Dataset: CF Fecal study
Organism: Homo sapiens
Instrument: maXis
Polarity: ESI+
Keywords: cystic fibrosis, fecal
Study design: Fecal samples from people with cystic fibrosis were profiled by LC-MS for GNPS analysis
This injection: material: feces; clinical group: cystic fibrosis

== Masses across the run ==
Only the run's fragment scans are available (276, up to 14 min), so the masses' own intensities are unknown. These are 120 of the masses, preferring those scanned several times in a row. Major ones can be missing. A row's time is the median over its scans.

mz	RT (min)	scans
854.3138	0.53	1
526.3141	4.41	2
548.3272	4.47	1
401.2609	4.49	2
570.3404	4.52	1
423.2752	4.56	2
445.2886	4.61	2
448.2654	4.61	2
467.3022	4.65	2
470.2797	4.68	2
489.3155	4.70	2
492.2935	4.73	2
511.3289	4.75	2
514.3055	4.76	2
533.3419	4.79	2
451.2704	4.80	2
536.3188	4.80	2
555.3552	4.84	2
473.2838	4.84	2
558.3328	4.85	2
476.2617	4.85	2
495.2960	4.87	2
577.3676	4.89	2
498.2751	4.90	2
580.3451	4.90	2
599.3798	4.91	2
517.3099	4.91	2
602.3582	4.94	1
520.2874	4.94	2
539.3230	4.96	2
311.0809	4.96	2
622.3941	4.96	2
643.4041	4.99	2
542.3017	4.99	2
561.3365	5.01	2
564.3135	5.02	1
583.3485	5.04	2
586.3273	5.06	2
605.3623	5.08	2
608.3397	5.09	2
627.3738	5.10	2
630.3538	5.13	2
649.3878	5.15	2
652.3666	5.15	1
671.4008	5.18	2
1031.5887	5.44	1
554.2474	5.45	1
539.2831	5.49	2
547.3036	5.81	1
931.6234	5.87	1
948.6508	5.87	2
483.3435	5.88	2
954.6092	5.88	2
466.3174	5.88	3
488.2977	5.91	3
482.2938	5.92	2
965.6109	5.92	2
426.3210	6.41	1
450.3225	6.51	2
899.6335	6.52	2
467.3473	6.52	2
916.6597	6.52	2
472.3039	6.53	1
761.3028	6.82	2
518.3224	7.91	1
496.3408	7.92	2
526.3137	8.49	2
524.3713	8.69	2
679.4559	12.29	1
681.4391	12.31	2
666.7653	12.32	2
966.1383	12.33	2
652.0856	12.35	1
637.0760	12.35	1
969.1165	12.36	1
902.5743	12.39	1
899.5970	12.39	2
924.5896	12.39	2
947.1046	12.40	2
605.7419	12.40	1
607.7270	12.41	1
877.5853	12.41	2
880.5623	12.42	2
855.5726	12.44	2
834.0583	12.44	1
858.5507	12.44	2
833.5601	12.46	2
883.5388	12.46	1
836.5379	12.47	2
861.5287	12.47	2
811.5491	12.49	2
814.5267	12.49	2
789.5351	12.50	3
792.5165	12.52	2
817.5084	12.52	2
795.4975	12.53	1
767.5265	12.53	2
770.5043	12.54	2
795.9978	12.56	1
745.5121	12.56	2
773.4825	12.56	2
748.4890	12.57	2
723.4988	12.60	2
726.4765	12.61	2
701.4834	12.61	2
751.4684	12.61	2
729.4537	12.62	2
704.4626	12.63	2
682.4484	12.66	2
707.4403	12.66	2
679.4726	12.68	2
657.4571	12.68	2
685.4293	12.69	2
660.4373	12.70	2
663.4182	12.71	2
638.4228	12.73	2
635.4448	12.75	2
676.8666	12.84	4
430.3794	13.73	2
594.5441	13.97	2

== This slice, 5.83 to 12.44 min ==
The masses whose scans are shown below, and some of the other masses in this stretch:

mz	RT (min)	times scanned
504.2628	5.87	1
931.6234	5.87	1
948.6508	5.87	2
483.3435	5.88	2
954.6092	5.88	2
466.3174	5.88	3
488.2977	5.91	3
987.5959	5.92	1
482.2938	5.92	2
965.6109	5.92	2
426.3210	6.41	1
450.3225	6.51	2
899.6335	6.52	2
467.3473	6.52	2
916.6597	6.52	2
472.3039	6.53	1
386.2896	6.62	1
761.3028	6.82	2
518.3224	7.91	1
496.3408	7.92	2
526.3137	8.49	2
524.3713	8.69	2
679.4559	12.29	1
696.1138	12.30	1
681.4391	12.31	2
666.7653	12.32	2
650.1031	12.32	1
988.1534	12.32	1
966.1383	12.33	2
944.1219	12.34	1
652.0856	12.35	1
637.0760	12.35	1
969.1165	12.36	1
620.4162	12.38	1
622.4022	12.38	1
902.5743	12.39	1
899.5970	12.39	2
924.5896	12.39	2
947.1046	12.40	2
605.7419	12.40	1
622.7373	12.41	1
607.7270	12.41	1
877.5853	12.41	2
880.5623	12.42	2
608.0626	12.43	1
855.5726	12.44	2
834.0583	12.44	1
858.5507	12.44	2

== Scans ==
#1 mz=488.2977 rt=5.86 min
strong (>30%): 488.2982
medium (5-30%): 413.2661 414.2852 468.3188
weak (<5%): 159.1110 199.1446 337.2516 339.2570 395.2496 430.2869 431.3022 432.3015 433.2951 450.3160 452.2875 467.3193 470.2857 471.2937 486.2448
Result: Tentatively glycocholic acid, CC(CCC(=O)NCC(=O)O)C1CCC2C3C(O)CC4CC(O)CCC4(C)C3CC(O)C12C or a related isomer (C26H43NO6, [M+Na]+).
Peaks: m/z 488.2982 precursor; m/z 471.2937 C26H42NNaO5+•; m/z 470.2857 C26H41NNaO5+ (loss of H2O); m/z 433.2951 C26H41O5+ (loss of H2NNaO); m/z 414.2852 C22H40NO6+ (loss of C4H3Na); m/z 413.2661 C24H38NaO4+ (loss of C2H5NO2); m/z 339.2570 C23H33NO+•
Candidates for C26H43NO6 [M+Na]+, with the chance of each: glycocholic acid, CC(CCC(=O)NCC(=O)O)C1CCC2C3C(O)CC4CC(O)CCC4(C)C3CC(O)C12C, p=9%; CC(CCC(=O)NCC(=O)O)C1CCC2C3CC(O)C4CC(O)CCC4(C)C3CC(O)C12C, p=7%; CC(CCC(=O)O)C1CCC2C3C(O)CC4CC(OC(=O)CN)CCC4(C)C3CC(O)C12C, p=7%; glycohyocholic acid, CC(CCC(=O)NCC(=O)O)C1CCC2C3C(O)C(O)C4CC(O)CCC4(C)C3CCC12C, p=3%; not listed, p=74%

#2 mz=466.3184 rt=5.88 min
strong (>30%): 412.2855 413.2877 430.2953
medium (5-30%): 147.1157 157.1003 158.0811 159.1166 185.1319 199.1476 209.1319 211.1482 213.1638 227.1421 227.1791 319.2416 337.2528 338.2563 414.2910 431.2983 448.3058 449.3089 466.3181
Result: Comes out with scan 1, and the two masses fit one molecule, C26H43NO6, as [M+Na]+ there and [M+H]+ here. [M+H]+ of glycocholic acid (C26H43NO6); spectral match. CC(CCC(=O)NCC(=O)O)C1CCC2C3C(O)CC4CC(O)CCC4(C)C3CC(O)C12C.
Peaks: m/z 466.3181 precursor; m/z 448.3058 C26H42NO5+ (loss of H2O); m/z 430.2953 C26H40NO4+ (loss of 2 H2O); m/z 412.2855 C26H38NO3+ (loss of 3 H2O); m/z 337.2528 C24H33O+; m/z 319.2416 C24H31+; m/z 227.1791 C17H23+; m/z 227.1421 C16H19O+; m/z 213.1638 C16H21+; m/z 211.1482 C16H19+; m/z 209.1319 C16H17+; m/z 199.1476 C15H19+; m/z 185.1319 C14H17+; m/z 159.1166 C12H15+; m/z 158.0811 C7H12NO3+ (*C(C)CCC(=O)NCC(=O)O); m/z 157.1003 C12H13+

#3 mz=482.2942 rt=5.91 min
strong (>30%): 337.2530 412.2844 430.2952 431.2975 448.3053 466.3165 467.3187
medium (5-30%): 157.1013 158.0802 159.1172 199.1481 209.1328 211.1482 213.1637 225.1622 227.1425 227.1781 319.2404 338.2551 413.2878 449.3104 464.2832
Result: Tentative composition C26H44NO5S+.
Peaks: m/z 464.2832 C26H42NO4S+ (loss of H2O); m/z 448.3053 C26H42NO5+ (loss of H2S); m/z 430.2952 C26H40NO4+; m/z 412.2844 C26H38NO3+; m/z 337.2530 C24H33O+; m/z 319.2404 C24H31+; m/z 227.1781 C17H23+; m/z 227.1425 C16H19O+; m/z 225.1622 C17H21+; m/z 213.1637 C16H21+; m/z 211.1482 C16H19+; m/z 209.1328 C16H17+; m/z 199.1481 C15H19+; m/z 159.1172 C12H15+; m/z 158.0802 C7H12NO3+; m/z 157.1013 C12H13+
Candidates for C26H43NO5S [M+H]+, with the chance of each: CC(CCC(=O)NCC(=O)S)C1CCC2C3C(O)CC4CC(O)CCC4(C)C3CC(O)C12C, p=8%; CC(CCC(=O)NCC(=O)O)C1CCC2C3C(O)CC4CC(S)CCC4(C)C3CC(O)C12C (in silico), p=3%; not listed, p=89%

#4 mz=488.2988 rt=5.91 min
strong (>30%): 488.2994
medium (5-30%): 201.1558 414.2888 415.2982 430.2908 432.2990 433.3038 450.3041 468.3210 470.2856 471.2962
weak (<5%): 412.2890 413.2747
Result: Appears at about the same time as scan 2, and together they fit one molecule, C26H43NO6, as [M+H]+ there and [M+Na]+ here. That would make the ion C26H43NNaO6+.

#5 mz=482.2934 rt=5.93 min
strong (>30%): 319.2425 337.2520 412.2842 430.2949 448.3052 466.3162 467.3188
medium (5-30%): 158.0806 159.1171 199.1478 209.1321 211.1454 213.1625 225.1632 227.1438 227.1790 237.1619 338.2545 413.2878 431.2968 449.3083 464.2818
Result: Tentative composition C26H44NO5S+.
Peaks: m/z 464.2818 C26H42NO4S+ (loss of H2O); m/z 448.3052 C26H42NO5+ (loss of H2S); m/z 430.2949 C26H40NO4+; m/z 412.2842 C26H38NO3+; m/z 337.2520 C24H33O+; m/z 319.2425 C24H31+; m/z 227.1790 C17H23+; m/z 227.1438 C16H19O+; m/z 225.1632 C17H21+; m/z 213.1625 C16H21+; m/z 209.1321 C16H17+; m/z 199.1478 C15H19+; m/z 159.1171 C12H15+; m/z 158.0806 C7H12NO3+
Candidates for C26H43NO5S [M+H]+, with the chance of each: CC(CCC(=O)NCC(=O)S)C1CCC2C3C(O)CC4CC(O)CCC4(C)C3CC(O)C12C, p=8%; CC(CCC(=O)NCC(=O)O)C1CCC2C3C(O)CC4CC(S)CCC4(C)C3CC(O)C12C (in silico), p=3%; not listed, p=89%

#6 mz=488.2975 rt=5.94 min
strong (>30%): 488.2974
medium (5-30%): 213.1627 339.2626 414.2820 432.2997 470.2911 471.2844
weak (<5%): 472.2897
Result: Elutes with scan 2, and together they fit one molecule, C26H43NO6, as [M+H]+ there and [M+Na]+ here. That would make the ion C26H43NNaO6+.

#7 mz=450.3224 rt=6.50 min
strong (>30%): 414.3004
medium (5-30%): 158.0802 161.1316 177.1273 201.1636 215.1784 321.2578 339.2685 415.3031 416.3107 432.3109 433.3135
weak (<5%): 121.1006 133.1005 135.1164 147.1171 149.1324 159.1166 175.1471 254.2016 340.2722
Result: Level 2: Glycoursodeoxycholic acid | C26H43NO5 | [M+H]+ | CC(CCC(=O)NCC(=O)O)C1CCC2C3C(O)CC4CC(O)CCC4(C)C3CCC12C No standard was run, so an isomer is possible.
Peaks: m/z 432.3109 C26H42NO4+ (loss of H2O); m/z 414.3004 C26H40NO3+ (loss of 2 H2O); m/z 339.2685 C24H35O+; m/z 321.2578 C24H33+; m/z 215.1784 C16H23+; m/z 201.1636 C15H21+; m/z 177.1273 C12H17O+; m/z 175.1471 C13H19+; m/z 161.1316 C12H17+; m/z 158.0802 C7H12NO3+ (*C(C)CCC(=O)NCC(=O)O); m/z 147.1171 C11H15+; m/z 135.1164 C10H15+; m/z 121.1006 C9H13+

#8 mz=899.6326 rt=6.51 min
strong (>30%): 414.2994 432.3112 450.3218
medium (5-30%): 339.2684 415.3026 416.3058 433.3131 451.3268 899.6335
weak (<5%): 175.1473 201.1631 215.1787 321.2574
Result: Appears at about the same time as scan 7, and together they fit one molecule, C26H43NO5, as [M+H]+ there and [2M+H]+ here. The ion is then C52H87N2O10+.
Peaks: m/z 899.6335 precursor; m/z 450.3218 C26H44NO5+; m/z 432.3112 C26H42NO4+; m/z 414.2994 C26H40NO3+; m/z 339.2684 C24H35O+; m/z 321.2574 C24H33+; m/z 201.1631 C15H21+

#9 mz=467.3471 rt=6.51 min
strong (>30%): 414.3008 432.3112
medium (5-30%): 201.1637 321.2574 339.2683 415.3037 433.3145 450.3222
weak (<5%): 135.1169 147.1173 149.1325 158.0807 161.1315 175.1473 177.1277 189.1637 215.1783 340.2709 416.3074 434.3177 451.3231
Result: Appears at about the same time as scan 7, and together they fit one molecule, C26H43NO5, as [M+H]+ there and [M+NH4]+ here. C26H43NO5, [M+NH4]+: Glycoursodeoxycholic acid or an isomer (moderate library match). CC(CCC(=O)NCC(=O)O)C1CCC2C3C(O)CC4CC(O)CCC4(C)C3CCC12C.
Peaks: m/z 450.3222 C26H44NO5+ (loss of NH3); m/z 432.3112 C26H42NO4+ (loss of H2O + NH3); m/z 414.3008 C26H40NO3+ (loss of 2 H2O + NH3); m/z 339.2683 C24H35O+; m/z 321.2574 C24H33+; m/z 215.1783 C16H23+; m/z 201.1637 C15H21+; m/z 189.1637 C14H21+; m/z 177.1277 C12H17O+; m/z 175.1473 C13H19+; m/z 161.1315 C12H17+; m/z 158.0807 C7H12NO3+; m/z 149.1325 C11H17+; m/z 147.1173 C11H15+

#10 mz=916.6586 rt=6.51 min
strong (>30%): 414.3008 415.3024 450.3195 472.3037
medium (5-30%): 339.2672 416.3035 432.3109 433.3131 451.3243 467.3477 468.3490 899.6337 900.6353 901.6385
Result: Appears at about the same time as scan 7, and together they fit one molecule, C26H43NO5, as [M+H]+ there and [2M+NH4]+ here. The ion is then C52H90N3O10+.
Peaks: m/z 900.6353 C51H86N3O10+ (loss of CH4); m/z 899.6337 C52H87N2O10+ (loss of NH3); m/z 467.3477 C26H47N2O5+; m/z 432.3109 C26H42NO4+; m/z 414.3008 C26H40NO3+; m/z 339.2672 C24H35O+

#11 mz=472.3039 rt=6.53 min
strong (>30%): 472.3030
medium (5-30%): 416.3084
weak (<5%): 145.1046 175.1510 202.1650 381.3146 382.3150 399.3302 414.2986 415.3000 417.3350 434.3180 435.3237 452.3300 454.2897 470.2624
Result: Comes out with scan 7, and together they fit one molecule, C26H43NO5, as [M+H]+ there and [M+Na]+ here. That would make the ion C26H43NNaO5+.

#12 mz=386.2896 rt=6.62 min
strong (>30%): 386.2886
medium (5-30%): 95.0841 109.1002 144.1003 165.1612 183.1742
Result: Composition C21H40NO5+; not identified further.

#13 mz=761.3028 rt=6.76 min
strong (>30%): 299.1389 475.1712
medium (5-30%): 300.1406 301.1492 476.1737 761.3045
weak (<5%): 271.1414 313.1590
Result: Tentatively Bilirubin glucuronide, C=CC1=C(C)C(=Cc2[nH]c(Cc3[nH]c(C=C4NC(=O)C(C)=C4C=C)c(C)c3CCC(=O)O)c(CCC(=O)OC3OC(C(=O)O)C(O)C(O)C3O)c2C)NC1=O or a related isomer (C39H44N4O12, [M+H]+).
Peaks: m/z 761.3045 precursor; m/z 475.1712 C23H27N2O9+; m/z 299.1389 C17H19N2O3+
Candidates for C39H44N4O12 [M+H]+, with the chance of each: Bilirubin glucuronide, C=CC1=C(C)C(=Cc2[nH]c(Cc3[nH]c(C=C4NC(=O)C(C)=C4C=C)c(C)c3CCC(=O)O)c(CCC(=O)OC3OC(C(=O)O)C(O)C(O)C3O)c2C)NC1=O, p=23%; mono(glucosyluronic acid)bilirubin, C=CC1=C(C)C(=Cc2[nH]c(Cc3[nH]c(C=C4NC(=O)C(C)=C4C=C)c(C)c3CCC(=O)OC3OC(C(=O)O)C(O)C(O)C3O)c(CCC(=O)O)c2C)NC1=O, p=21%; C=CC1=C(C)C(=Cc2[nH]c(Cc3[nH]c(C=C4NC(=O)C(C)=C4C=C)c(C)c3CCC(=O)O)c(CCC(=O)OC3C(O)C(O)OC(C(=O)O)C3O)c2C)NC1=O, p=3%; C=CC1=C(C)C(=Cc2[nH]c(Cc3[nH]c(C=C4NC(=O)C(C)=C4C=C)c(C)c3CCC(=O)O)c(CCC(=O)OC3C(O)OC(C(=O)O)C(O)C3O)c2C)NC1=O, p=3%; not listed, p=50%

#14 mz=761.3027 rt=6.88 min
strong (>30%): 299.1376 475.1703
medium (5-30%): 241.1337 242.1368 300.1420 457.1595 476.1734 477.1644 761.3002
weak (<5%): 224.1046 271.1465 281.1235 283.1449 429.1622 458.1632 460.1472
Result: Tentatively Bilirubin glucuronide, C=CC1=C(C)C(=Cc2[nH]c(Cc3[nH]c(C=C4NC(=O)C(C)=C4C=C)c(C)c3CCC(=O)O)c(CCC(=O)OC3OC(C(=O)O)C(O)C(O)C3O)c2C)NC1=O or a related isomer (C39H44N4O12, [M+H]+). Class: Tetrapyrroles and derivatives.
Peaks: m/z 761.3002 precursor; m/z 477.1644 C26H25N2O7+; m/z 475.1703 C23H27N2O9+; m/z 457.1595 C23H25N2O8+; m/z 299.1376 C17H19N2O3+; m/z 271.1465 C21H19+; m/z 241.1337 C15H17N2O+
Candidates for C39H44N4O12 [M+H]+, with the chance of each: Bilirubin glucuronide, C=CC1=C(C)C(=Cc2[nH]c(Cc3[nH]c(C=C4NC(=O)C(C)=C4C=C)c(C)c3CCC(=O)O)c(CCC(=O)OC3OC(C(=O)O)C(O)C(O)C3O)c2C)NC1=O, p=23%; mono(glucosyluronic acid)bilirubin, C=CC1=C(C)C(=Cc2[nH]c(Cc3[nH]c(C=C4NC(=O)C(C)=C4C=C)c(C)c3CCC(=O)OC3OC(C(=O)O)C(O)C(O)C3O)c(CCC(=O)O)c2C)NC1=O, p=21%; C=CC1=C(C)C(=Cc2[nH]c(Cc3[nH]c(C=C4NC(=O)C(C)=C4C=C)c(C)c3CCC(=O)O)c(CCC(=O)OC3C(O)C(O)OC(C(=O)O)C3O)c2C)NC1=O, p=3%; C=CC1=C(C)C(=Cc2[nH]c(Cc3[nH]c(C=C4NC(=O)C(C)=C4C=C)c(C)c3CCC(=O)O)c(CCC(=O)OC3C(O)OC(C(=O)O)C(O)C3O)c2C)NC1=O, p=3%; not listed, p=50%

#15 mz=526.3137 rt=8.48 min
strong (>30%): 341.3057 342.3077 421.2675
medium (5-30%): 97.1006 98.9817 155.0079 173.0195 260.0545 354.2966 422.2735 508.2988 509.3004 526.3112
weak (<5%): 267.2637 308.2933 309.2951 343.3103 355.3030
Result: Tentative composition C24H49NO9P+. The call may need more than this one scan.

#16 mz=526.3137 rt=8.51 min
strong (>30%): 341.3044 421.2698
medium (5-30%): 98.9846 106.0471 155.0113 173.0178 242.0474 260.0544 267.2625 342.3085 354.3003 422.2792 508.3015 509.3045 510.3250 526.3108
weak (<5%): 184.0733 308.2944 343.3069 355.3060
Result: Lipid LPS 18:0 (C24H48NO9P, [M+H]+); chains and positions are not fixed.
Peaks: m/z 526.3108 precursor; m/z 508.3015 C24H47NO8P+ (loss of H2O); m/z 421.2698 C21H42O6P+; m/z 354.3003 C21H40NO3+; m/z 341.3044 C21H41O3+; m/z 184.0733 C5H15NO4P+; m/z 98.9846 H4O4P+

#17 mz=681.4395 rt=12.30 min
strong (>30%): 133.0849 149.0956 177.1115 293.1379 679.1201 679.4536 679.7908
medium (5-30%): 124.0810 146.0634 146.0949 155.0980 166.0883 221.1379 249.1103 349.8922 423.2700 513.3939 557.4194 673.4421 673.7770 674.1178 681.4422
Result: Not annotated.

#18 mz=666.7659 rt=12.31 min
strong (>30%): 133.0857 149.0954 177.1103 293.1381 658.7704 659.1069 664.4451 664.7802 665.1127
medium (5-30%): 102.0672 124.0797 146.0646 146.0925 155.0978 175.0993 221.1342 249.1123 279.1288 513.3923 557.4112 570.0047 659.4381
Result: Unknown.

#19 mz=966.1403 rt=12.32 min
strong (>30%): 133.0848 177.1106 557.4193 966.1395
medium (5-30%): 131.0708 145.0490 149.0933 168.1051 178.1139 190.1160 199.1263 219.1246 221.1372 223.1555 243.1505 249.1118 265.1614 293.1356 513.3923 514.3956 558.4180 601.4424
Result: Small ions: 131.0708 C6H11O3+.

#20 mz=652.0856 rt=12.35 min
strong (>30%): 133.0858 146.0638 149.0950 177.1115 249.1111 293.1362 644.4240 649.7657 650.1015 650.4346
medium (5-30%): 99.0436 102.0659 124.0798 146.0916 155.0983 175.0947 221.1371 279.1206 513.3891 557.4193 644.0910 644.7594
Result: Small ions: 146.0916 C5H12N3O2+.

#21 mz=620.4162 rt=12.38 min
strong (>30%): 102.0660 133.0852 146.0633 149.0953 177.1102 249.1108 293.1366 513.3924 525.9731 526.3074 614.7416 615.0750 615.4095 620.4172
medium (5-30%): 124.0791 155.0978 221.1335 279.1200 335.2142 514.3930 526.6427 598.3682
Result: No annotation.

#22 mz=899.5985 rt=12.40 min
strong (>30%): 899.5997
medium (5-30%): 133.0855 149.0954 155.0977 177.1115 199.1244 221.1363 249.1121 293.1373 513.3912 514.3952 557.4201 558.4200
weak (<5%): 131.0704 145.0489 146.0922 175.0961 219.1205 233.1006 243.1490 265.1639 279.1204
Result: Small ions: 131.0704 C6H11O3+.

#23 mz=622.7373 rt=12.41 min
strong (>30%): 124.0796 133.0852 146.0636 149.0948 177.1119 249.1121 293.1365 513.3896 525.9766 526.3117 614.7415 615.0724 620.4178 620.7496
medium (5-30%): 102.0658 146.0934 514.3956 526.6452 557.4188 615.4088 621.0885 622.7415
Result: Small ions: 102.0658 C3H8N3O+.

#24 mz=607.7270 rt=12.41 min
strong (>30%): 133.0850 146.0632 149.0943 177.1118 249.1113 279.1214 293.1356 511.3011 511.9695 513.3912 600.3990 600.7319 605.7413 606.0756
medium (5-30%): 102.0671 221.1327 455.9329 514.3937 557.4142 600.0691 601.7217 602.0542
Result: Unassigned.

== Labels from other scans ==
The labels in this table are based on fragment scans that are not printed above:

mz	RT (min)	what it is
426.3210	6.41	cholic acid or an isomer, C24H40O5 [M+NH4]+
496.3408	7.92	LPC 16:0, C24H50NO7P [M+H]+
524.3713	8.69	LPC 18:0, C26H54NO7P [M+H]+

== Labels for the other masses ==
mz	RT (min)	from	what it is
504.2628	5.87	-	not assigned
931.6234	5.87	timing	probably [2M+H]+ of the molecule that gives 466.3174 (putatively glycocholic acid)
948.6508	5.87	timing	probably [2M+NH4]+ of the molecule that gives 466.3174 (putatively glycocholic acid)
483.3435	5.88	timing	probably [M+NH4]+ of the molecule that gives 466.3174 (putatively glycocholic acid)
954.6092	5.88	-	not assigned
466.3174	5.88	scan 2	putatively glycocholic acid, C26H43NO6 [M+H]+
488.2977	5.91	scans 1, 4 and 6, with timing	probably [M+Na]+ of the molecule that gives 466.3174 (putatively glycocholic acid)
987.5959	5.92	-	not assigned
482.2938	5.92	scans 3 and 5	tentatively C26H44NO5S+
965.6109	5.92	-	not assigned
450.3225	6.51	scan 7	putatively Glycoursodeoxycholic acid, C26H43NO5 [M+H]+
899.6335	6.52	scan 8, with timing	probably [2M+H]+ of the molecule that gives 450.3225 (putatively Glycoursodeoxycholic acid)
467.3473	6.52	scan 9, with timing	probably [M+NH4]+ of the molecule that gives 450.3225 (putatively Glycoursodeoxycholic acid)
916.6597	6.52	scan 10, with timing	probably [2M+NH4]+ of the molecule that gives 450.3225 (putatively Glycoursodeoxycholic acid)
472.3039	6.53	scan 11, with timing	probably [M+Na]+ of the molecule that gives 450.3225 (putatively Glycoursodeoxycholic acid)
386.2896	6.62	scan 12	probably C21H40NO5+
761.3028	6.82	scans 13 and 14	tentatively Bilirubin glucuronide or an isomer, C39H44N4O12 [M+H]+
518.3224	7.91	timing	probably [M+Na]+ of the molecule that gives 496.3408 (LPC 16:0)
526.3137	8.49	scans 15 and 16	LPS 18:0, C24H48NO9P [M+H]+
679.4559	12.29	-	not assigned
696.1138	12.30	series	probably an ethoxylated polymer, in a series with steps of C2H4O
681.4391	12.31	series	probably an ethoxylated polymer, in a series with steps of C2H4O
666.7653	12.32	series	probably an ethoxylated polymer, in a series with steps of C2H4O
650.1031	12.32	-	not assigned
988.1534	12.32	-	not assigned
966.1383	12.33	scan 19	not assigned
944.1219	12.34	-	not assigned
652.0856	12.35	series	probably an ethoxylated polymer, in a series with steps of C2H4O
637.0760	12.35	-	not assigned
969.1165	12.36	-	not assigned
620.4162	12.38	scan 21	not assigned
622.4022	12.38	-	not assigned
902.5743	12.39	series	probably an ethoxylated polymer, in a series with steps of C2H4O
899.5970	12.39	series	probably an ethoxylated polymer, in a series with steps of C2H4O
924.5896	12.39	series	probably an ethoxylated polymer, in a series with steps of C2H4O
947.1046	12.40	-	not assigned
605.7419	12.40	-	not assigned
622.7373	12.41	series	probably an ethoxylated polymer, in a series with steps of C2H4O
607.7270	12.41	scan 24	not assigned
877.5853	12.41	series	probably an ethoxylated polymer, in a series with steps of C2H4O
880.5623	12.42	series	probably an ethoxylated polymer, in a series with steps of C2H4O
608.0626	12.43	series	probably an ethoxylated polymer, in a series with steps of C2H4O
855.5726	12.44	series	probably an ethoxylated polymer, in a series with steps of C2H4O
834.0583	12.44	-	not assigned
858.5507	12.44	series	probably an ethoxylated polymer, in a series with steps of C2H4O

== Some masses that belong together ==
- At 5.88 min, 5 masses probably come from one molecule, putatively glycocholic acid (C26H43NO6): 466.3174 [M+H]+, 488.2977 [M+Na]+, 483.3435 [M+NH4]+, 931.6234 [2M+H]+ and 948.6508 [2M+NH4]+.
- At 6.51 min, 5 masses probably come from one molecule, putatively Glycoursodeoxycholic acid (C26H43NO5): 450.3225 [M+H]+, 472.3039 [M+Na]+, 467.3473 [M+NH4]+, 899.6335 [2M+H]+ and 916.6597 [2M+NH4]+.
- At 7.92 min, 2 masses probably come from one molecule, LPC 16:0 (C24H50NO7P): 496.3408 [M+H]+ and 518.3224 [M+Na]+.